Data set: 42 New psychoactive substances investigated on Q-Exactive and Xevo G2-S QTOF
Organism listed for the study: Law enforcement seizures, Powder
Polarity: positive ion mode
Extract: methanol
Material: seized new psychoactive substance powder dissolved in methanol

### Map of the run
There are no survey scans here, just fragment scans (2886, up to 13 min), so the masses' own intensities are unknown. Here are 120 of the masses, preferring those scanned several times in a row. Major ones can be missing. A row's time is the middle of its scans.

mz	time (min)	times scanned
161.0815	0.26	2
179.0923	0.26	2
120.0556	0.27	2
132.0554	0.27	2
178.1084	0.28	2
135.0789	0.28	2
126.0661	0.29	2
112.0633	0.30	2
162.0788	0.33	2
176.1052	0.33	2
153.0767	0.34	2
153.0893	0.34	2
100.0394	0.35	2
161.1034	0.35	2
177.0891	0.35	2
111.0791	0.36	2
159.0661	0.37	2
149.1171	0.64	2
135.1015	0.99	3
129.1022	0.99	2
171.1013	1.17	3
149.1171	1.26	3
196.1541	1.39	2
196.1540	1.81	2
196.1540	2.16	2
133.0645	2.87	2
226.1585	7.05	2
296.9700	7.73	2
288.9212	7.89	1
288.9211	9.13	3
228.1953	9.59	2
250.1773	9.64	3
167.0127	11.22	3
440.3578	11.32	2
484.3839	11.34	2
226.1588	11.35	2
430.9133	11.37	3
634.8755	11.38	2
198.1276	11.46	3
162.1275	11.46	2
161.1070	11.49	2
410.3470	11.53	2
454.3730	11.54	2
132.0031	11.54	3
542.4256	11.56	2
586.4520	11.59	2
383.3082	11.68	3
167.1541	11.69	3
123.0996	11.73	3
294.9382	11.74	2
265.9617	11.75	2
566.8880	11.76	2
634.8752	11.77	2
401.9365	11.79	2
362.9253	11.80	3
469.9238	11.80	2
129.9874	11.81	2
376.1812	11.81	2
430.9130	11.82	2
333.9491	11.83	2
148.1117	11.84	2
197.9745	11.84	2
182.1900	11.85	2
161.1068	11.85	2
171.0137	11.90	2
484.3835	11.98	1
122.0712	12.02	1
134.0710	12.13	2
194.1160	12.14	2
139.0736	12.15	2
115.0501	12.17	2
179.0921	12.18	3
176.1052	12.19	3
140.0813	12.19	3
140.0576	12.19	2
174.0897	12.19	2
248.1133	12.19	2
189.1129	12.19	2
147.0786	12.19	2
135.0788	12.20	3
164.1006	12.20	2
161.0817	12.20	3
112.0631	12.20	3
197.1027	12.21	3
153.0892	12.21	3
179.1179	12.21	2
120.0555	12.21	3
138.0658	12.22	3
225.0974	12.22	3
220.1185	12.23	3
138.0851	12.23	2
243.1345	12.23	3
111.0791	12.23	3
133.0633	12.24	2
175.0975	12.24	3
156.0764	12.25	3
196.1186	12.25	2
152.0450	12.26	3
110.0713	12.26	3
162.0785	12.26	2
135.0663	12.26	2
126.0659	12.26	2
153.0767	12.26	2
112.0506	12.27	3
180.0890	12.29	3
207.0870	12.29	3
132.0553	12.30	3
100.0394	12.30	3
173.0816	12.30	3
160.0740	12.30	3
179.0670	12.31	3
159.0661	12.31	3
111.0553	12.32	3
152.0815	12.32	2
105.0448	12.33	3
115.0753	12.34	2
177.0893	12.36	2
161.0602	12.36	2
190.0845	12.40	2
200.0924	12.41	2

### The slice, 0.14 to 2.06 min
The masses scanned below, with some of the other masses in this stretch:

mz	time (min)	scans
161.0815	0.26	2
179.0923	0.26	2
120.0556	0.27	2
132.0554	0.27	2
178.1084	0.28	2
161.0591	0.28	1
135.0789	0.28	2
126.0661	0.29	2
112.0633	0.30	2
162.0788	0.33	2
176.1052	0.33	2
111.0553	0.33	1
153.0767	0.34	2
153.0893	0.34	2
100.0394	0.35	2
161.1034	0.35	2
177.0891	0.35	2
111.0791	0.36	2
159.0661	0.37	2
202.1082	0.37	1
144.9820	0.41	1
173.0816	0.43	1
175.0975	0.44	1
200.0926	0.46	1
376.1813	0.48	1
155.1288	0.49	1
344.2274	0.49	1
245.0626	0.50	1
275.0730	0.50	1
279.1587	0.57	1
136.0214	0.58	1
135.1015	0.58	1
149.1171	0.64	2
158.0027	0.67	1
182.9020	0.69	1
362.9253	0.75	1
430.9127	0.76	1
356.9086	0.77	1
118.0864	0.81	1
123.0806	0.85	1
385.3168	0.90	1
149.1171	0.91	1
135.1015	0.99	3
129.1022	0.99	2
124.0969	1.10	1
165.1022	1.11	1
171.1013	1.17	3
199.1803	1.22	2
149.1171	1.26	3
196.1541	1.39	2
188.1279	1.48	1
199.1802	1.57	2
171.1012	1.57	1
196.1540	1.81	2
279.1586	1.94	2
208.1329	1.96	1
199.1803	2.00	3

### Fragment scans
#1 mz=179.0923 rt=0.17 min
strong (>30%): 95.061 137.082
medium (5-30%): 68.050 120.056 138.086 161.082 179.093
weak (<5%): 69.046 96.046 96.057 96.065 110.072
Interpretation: C8H11N4O+; most likely C8H10N4O as [M+H]+. No structure assigned. (p = 0.91).
Peak assignments: 68.050 = C4H6N+ (loss of C4H5N3O); 95.061 = C5H7N2+ (loss of C3H4N2O); 110.072 = C5H8N3+ (loss of C3H3NO); 120.056 = C6H6N3+ (loss of C2H5NO); 137.082 = C6H9N4+ (loss of C2H2O); 161.082 = C8H9N4+ (loss of H2O); 179.093 = C8H11N4O+ (precursor)

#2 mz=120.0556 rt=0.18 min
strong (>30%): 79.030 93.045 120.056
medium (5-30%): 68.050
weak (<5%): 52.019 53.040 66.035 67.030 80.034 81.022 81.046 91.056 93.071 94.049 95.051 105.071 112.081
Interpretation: The ion is C6H6N3+. (p = 1.00).
Peak assignments: 52.019 = C3H2N+ (loss of C3H4N2); 66.035 = C4H4N+ (loss of C2H2N2); 79.030 = C4H3N2+ (loss of C2H3N); 81.046 = C4H5N2+ (loss of C2HN); 93.045 = C5H5N2+ (loss of HCN); 120.056 = C6H6N3+ (precursor)

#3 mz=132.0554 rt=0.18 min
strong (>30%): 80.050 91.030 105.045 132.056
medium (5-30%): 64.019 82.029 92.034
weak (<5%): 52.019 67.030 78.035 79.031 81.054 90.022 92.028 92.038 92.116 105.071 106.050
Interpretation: The ion is C7H6N3+. (p = 1.00).
Peak assignments: 64.019 = C4H2N+ (loss of C3H4N2); 79.031 = C4H3N2+ (loss of C3H3N); 91.030 = C5H3N2+ (loss of C2H3N); 105.045 = C6H5N2+ (loss of HCN); 132.056 = C7H6N3+ (precursor)

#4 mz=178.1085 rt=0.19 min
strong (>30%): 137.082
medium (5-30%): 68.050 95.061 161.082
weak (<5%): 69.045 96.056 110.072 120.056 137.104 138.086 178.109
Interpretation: The ion is C8H12N5+. (p = 1.00).
Peak assignments: 68.050 = C4H6N+ (loss of C4H6N4); 95.061 = C5H7N2+ (loss of C3H5N3); 120.056 = C6H6N3+ (loss of C2H6N2); 137.082 = C6H9N4+ (loss of C2H3N); 161.082 = C8H9N4+ (loss of NH3); 178.109 = C8H12N5+ (precursor)

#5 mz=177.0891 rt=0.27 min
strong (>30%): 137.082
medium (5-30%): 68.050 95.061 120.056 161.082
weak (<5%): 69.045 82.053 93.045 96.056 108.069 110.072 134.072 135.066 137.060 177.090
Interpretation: Low-mass fragments fit 68.050 C4H6N+.

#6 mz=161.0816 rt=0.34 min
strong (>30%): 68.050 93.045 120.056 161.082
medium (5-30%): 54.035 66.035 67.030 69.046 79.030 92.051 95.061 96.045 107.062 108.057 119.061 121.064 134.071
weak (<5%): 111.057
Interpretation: The ion is C8H9N4+. (p = 1.00).
Peak assignments: 54.035 = C3H4N+ (loss of C5H5N3); 66.035 = C4H4N+ (loss of C4H5N3); 67.030 = C3H3N2+ (loss of C5H6N2); 68.050 = C4H6N+ (loss of C4H3N3); 69.046 = C3H5N2+ (loss of C5H4N2); 79.030 = C4H3N2+ (loss of C4H6N2); 92.051 = C6H6N+ (loss of C2H3N3); 93.045 = C5H5N2+ (loss of C3H4N2); 95.061 = C5H7N2+ (loss of C3H2N2); 107.062 = C6H7N2+ (loss of C2H2N2); 108.057 = C5H6N3+ (loss of C3H3N); 119.061 = C7H7N2+ (loss of CH2N2); 120.056 = C6H6N3+ (loss of C2H3N); 134.071 = C7H8N3+ (loss of HCN); 161.082 = C8H9N4+ (precursor)

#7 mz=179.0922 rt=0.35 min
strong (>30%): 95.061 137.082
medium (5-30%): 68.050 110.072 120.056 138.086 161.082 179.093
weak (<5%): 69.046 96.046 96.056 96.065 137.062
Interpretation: C8H11N4O+; most likely C8H10N4O as [M+H]+. No structure assigned. (p = 0.91).
Peak assignments: 68.050 = C4H6N+ (loss of C4H5N3O); 95.061 = C5H7N2+ (loss of C3H4N2O); 110.072 = C5H8N3+ (loss of C3H3NO); 120.056 = C6H6N3+ (loss of C2H5NO); 137.082 = C6H9N4+ (loss of C2H2O); 161.082 = C8H9N4+ (loss of H2O); 179.093 = C8H11N4O+ (precursor)

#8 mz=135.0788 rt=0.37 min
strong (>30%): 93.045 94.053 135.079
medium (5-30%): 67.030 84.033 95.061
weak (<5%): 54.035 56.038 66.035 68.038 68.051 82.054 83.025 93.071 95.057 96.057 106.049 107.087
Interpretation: Low-mass fragments fit 95.061 C5H7N2+, 67.030 C3H3N2+.

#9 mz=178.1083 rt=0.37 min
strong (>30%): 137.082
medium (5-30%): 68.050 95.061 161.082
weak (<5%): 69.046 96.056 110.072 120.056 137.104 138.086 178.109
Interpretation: The ion is C8H12N5+. (p = 1.00).
Peak assignments: 68.050 = C4H6N+ (loss of C4H6N4); 95.061 = C5H7N2+ (loss of C3H5N3); 120.056 = C6H6N3+ (loss of C2H6N2); 137.082 = C6H9N4+ (loss of C2H3N); 161.082 = C8H9N4+ (loss of NH3); 178.109 = C8H12N5+ (precursor)

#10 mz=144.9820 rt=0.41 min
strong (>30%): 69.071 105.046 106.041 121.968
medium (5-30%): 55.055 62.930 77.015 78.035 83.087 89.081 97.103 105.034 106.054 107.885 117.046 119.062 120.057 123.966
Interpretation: Likely inorganic or metal-containing ion. This scan alone may not settle the call. (p = 0.76)

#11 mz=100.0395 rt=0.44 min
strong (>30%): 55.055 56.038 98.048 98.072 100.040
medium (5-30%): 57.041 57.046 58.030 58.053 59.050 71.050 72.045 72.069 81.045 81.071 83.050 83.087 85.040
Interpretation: Mass differences fit CO to 72.045, C2H2O to 58.030. Low-mass fragments fit 72.045 C3H6NO+, 58.030 C2H4NO+.

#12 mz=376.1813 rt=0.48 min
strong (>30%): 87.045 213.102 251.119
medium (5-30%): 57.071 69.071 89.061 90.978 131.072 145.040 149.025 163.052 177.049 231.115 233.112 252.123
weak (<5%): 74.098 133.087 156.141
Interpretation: Low-mass fragments fit 89.061 C4H9O2+, 87.045 C4H7O2+, 69.071 C5H9+, 57.071 C4H9+.

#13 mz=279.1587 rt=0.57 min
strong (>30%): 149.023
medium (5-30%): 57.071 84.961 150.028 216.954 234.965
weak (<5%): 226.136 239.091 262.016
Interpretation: C16H23O4+; most likely C16H22O4 as [M+H]+. No structure assigned. (p = 1.00). Class: Benzene and substituted derivatives.
Peak assignments: 57.071 = C4H9+; 149.023 = C8H5O3+ (loss of C8H18O)

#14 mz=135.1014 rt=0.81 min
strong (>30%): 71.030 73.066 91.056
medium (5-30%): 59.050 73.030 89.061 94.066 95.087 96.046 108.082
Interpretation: C6H15O3+; most likely C6H14O3 as [M+H]+. No structure assigned. (p = 0.95).
Peak assignments: 59.050 = C3H7O+ (loss of C3H8O2); 73.030 = C3H5O2+; 73.066 = C4H9O+ (loss of C2H6O2); 89.061 = C4H9O2+ (loss of C2H6O)
Possible structures for C6H14O3 [M+H]+ (probability): 0.34 2-(2-Ethoxyethoxy)ethanol, CCOCCOCCO; 0.06 Diglyme, COCCOCCOC; 0.60 something else

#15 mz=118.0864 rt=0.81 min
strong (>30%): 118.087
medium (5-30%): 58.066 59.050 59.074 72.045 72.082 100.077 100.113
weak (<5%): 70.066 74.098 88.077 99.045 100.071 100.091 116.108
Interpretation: The ion is C5H12NO2+. (p = 1.00).
Peak assignments: 58.066 = C3H8N+ (loss of C2H4O2); 59.050 = C3H7O+ (loss of C2H5NO); 70.066 = C4H8N+ (loss of CH4O2); 72.045 = C3H6NO+ (loss of C2H6O); 72.082 = C4H10N+ (loss of CH2O2); 74.098 = C4H12N+ (loss of CO2); 88.077 = C4H10NO+ (loss of CH2O); 100.077 = C5H10NO+ (loss of H2O); 118.087 = C5H12NO2+ (precursor)

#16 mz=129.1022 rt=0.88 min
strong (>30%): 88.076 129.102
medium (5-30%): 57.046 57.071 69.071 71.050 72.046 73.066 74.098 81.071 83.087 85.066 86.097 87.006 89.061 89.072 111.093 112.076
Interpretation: The ion is C6H13N2O+. (p = 1.00).
Peak assignments: 57.046 = C2H5N2+ (loss of C4H8O); 57.071 = C4H9+ (loss of C2H4N2O); 69.071 = C5H9+ (loss of CH4N2O); 71.050 = C4H7O+ (loss of C2H6N2); 72.046 = C3H6NO+ (loss of C3H7N); 73.066 = C4H9O+ (loss of C2H4N2); 74.098 = C4H12N+ (loss of C2HNO); 85.066 = C5H9O+ (loss of CH4N2); 86.097 = C5H12N+ (loss of HNCO); 88.076 = C4H10NO+ (loss of C2H3N); 89.072 = C3H9N2O+ (loss of C3H4); 111.093 = C6H11N2+ (loss of H2O); 112.076 = C6H10NO+ (loss of NH3); 129.102 = C6H13N2O+ (precursor)

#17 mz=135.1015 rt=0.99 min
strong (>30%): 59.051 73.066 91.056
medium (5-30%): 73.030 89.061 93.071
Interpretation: C6H15O3+; most likely C6H14O3 as [M+H]+. No structure assigned. (p = 0.98).
Peak assignments: 59.051 = C3H7O+ (loss of C3H8O2); 73.030 = C3H5O2+; 73.066 = C4H9O+ (loss of C2H6O2); 89.061 = C4H9O2+ (loss of C2H6O)
Possible structures for C6H14O3 [M+H]+ (probability): 0.34 2-(2-Ethoxyethoxy)ethanol, CCOCCOCCO; 0.06 Diglyme, COCCOCCOC; 0.60 something else

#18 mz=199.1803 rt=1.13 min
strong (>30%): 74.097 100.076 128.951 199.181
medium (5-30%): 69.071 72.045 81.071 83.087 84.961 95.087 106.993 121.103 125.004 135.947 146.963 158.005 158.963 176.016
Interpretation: C11H23N2O+; most likely C11H22N2O as [M+H]+. No structure assigned. (p = 0.94).
Peak assignments: 69.071 = C5H9+ (loss of C6H14N2O); 72.045 = C3H6NO+ (loss of C8H17N); 74.097 = C4H12N+ (loss of C7H11NO); 81.071 = C6H9+ (loss of C5H14N2O); 83.087 = C6H11+ (loss of C5H12N2O); 95.087 = C7H11+ (loss of C4H12N2O); 100.076 = C5H10NO+ (loss of C6H13N); 121.103 = C9H13+; 199.181 = C11H23N2O+ (precursor)
Possible structures for C11H22N2O [M+H]+ (probability): 0.45 3-cyclohexyl-1,1-diethylurea, CCN(CC)C(=O)NC1CCCCC1; 0.55 something else

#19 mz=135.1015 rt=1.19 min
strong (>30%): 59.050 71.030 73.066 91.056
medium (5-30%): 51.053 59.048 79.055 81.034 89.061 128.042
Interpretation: C6H15O3+; most likely C6H14O3 as [M+H]+. No structure assigned. (p = 0.94). Class: Organooxygen compounds.
Peak assignments: 59.050 = C3H7O+ (loss of C3H8O2); 73.066 = C4H9O+ (loss of C2H6O2); 89.061 = C4H9O2+ (loss of C2H6O)
Possible structures for C6H14O3 [M+H]+ (probability): 0.34 2-(2-Ethoxyethoxy)ethanol, CCOCCOCCO; 0.06 Diglyme, COCCOCCOC; 0.60 something else

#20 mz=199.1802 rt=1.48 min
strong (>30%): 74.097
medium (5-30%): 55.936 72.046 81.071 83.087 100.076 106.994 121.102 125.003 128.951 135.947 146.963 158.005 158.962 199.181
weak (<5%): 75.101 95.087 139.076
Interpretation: C11H23N2O+; most likely C11H22N2O as [M+H]+. No structure assigned. (p = 0.94). Class: Organic carbonic acids and derivatives.
Peak assignments: 72.046 = C3H6NO+ (loss of C8H17N); 74.097 = C4H12N+ (loss of C7H11NO); 81.071 = C6H9+ (loss of C5H14N2O); 83.087 = C6H11+ (loss of C5H12N2O); 95.087 = C7H11+ (loss of C4H12N2O); 100.076 = C5H10NO+ (loss of C6H13N); 121.102 = C9H13+; 199.181 = C11H23N2O+ (precursor)
Possible structures for C11H22N2O [M+H]+ (probability): 0.45 3-cyclohexyl-1,1-diethylurea, CCN(CC)C(=O)NC1CCCCC1; 0.55 something else

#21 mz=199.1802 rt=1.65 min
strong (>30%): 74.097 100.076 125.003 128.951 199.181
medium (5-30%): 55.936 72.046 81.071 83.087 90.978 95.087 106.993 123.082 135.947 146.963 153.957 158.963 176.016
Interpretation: C11H23N2O+; most likely C11H22N2O as [M+H]+. No structure assigned. (p = 0.94).
Peak assignments: 72.046 = C3H6NO+ (loss of C8H17N); 74.097 = C4H12N+ (loss of C7H11NO); 81.071 = C6H9+ (loss of C5H14N2O); 83.087 = C6H11+ (loss of C5H12N2O); 95.087 = C7H11+ (loss of C4H12N2O); 100.076 = C5H10NO+ (loss of C6H13N); 199.181 = C11H23N2O+ (precursor)
Possible structures for C11H22N2O [M+H]+ (probability): 0.45 3-cyclohexyl-1,1-diethylurea, CCN(CC)C(=O)NC1CCCCC1; 0.55 something else

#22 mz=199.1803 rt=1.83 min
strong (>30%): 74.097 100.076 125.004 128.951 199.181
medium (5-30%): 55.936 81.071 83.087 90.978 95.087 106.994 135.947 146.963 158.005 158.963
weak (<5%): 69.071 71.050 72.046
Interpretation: C11H23N2O+; most likely C11H22N2O as [M+H]+. No structure assigned. (p = 0.90).
Peak assignments: 69.071 = C5H9+ (loss of C6H14N2O); 71.050 = C4H7O+ (loss of C7H16N2); 72.046 = C3H6NO+ (loss of C8H17N); 74.097 = C4H12N+ (loss of C7H11NO); 81.071 = C6H9+ (loss of C5H14N2O); 83.087 = C6H11+ (loss of C5H12N2O); 95.087 = C7H11+ (loss of C4H12N2O); 100.076 = C5H10NO+ (loss of C6H13N); 199.181 = C11H23N2O+ (precursor)
Possible structures for C11H22N2O [M+H]+ (probability): 0.36 3-cyclohexyl-1,1-diethylurea, CCN(CC)C(=O)NC1CCCCC1; 0.64 something else

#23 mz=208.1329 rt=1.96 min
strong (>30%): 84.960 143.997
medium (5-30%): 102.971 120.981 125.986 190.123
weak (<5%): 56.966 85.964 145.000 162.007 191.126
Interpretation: Ion formula probably C12H18NO2+. This spectrum alone may not be enough to confirm it. Some main peaks are unassigned, so the spectrum may be mixed.

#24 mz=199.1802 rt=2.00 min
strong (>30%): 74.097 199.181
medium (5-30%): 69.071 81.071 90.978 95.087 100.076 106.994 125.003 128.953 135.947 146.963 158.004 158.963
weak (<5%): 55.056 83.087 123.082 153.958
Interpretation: C11H23N2O+; most likely C11H22N2O as [M+H]+. No structure assigned. (p = 0.90).
Peak assignments: 69.071 = C5H9+ (loss of C6H14N2O); 74.097 = C4H12N+ (loss of C7H11NO); 81.071 = C6H9+ (loss of C5H14N2O); 83.087 = C6H11+ (loss of C5H12N2O); 95.087 = C7H11+ (loss of C4H12N2O); 100.076 = C5H10NO+ (loss of C6H13N); 199.181 = C11H23N2O+ (precursor)
Possible structures for C11H22N2O [M+H]+ (probability): 0.36 3-cyclohexyl-1,1-diethylurea, CCN(CC)C(=O)NC1CCCCC1; 0.64 something else

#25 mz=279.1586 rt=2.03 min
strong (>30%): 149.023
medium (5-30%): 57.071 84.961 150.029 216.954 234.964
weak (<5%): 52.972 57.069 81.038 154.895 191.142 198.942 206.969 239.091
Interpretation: C16H23O4+; most likely C16H22O4 as [M+H]+. No structure assigned. (p = 0.99). Class: Benzene and substituted derivatives.
Peak assignments: 57.071 = C4H9+; 149.023 = C8H5O3+ (loss of C8H18O)

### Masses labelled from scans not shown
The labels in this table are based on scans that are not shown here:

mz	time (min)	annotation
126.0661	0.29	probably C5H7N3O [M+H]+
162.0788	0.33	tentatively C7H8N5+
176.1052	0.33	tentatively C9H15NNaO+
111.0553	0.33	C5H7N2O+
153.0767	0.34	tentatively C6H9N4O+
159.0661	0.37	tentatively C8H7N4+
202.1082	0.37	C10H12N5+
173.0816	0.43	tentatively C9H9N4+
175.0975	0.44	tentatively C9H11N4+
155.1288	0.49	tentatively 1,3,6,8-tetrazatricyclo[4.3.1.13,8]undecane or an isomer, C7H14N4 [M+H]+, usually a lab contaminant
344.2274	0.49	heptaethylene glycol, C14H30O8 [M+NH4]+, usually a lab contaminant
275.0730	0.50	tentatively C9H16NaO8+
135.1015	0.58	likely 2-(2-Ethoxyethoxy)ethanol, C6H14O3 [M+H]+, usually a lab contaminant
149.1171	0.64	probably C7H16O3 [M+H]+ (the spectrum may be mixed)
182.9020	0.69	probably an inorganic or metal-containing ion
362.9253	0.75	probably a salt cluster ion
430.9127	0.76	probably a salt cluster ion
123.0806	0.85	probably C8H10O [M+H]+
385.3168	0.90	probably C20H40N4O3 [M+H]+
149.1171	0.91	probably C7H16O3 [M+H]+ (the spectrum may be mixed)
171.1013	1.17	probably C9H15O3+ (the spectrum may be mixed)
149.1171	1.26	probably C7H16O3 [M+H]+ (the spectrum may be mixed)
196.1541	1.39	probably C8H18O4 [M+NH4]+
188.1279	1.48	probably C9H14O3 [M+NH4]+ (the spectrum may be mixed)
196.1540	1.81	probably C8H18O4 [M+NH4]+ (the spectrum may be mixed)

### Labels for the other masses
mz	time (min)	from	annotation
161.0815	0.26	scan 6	C8H9N4+
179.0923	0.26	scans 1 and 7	probably C8H10N4O [M+H]+
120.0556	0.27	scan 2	C6H6N3+
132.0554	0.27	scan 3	C7H6N3+
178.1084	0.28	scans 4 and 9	C8H12N5+
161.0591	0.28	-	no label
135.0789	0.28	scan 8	no label
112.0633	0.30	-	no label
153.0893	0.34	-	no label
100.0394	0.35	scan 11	no label
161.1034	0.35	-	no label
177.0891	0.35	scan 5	no label
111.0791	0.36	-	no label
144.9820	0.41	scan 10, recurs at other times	probably an inorganic or metal-containing ion (perhaps background, or a peak's tail)
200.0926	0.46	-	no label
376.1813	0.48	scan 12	no label
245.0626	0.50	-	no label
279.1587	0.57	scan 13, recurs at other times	probably C16H22O4 [M+H]+ (perhaps background, or a peak's tail)
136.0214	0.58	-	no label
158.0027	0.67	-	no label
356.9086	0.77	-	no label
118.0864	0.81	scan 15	C5H12NO2+
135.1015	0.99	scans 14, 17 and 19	probably C6H14O3 [M+H]+
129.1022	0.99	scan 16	C6H13N2O+
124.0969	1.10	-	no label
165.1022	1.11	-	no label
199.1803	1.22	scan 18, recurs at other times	probably C11H22N2O [M+H]+ (perhaps background, or a peak's tail)
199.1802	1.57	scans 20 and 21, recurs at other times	probably C11H22N2O [M+H]+ (perhaps background, or a peak's tail)
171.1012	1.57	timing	probably [M+H]+ of the molecule that gives 188.1279 (C9H14O3)
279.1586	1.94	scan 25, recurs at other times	probably C16H22O4 [M+H]+ (perhaps background, or a peak's tail)
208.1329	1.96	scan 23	tentatively C12H18NO2+ (the spectrum may be mixed)
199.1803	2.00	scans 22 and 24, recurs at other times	probably C11H22N2O [M+H]+ (perhaps background, or a peak's tail)

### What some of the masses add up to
- At 1.48 min, 2 masses probably come from one molecule, C9H14O3: 188.1279 [M+NH4]+ and 171.1012 [M+H]+.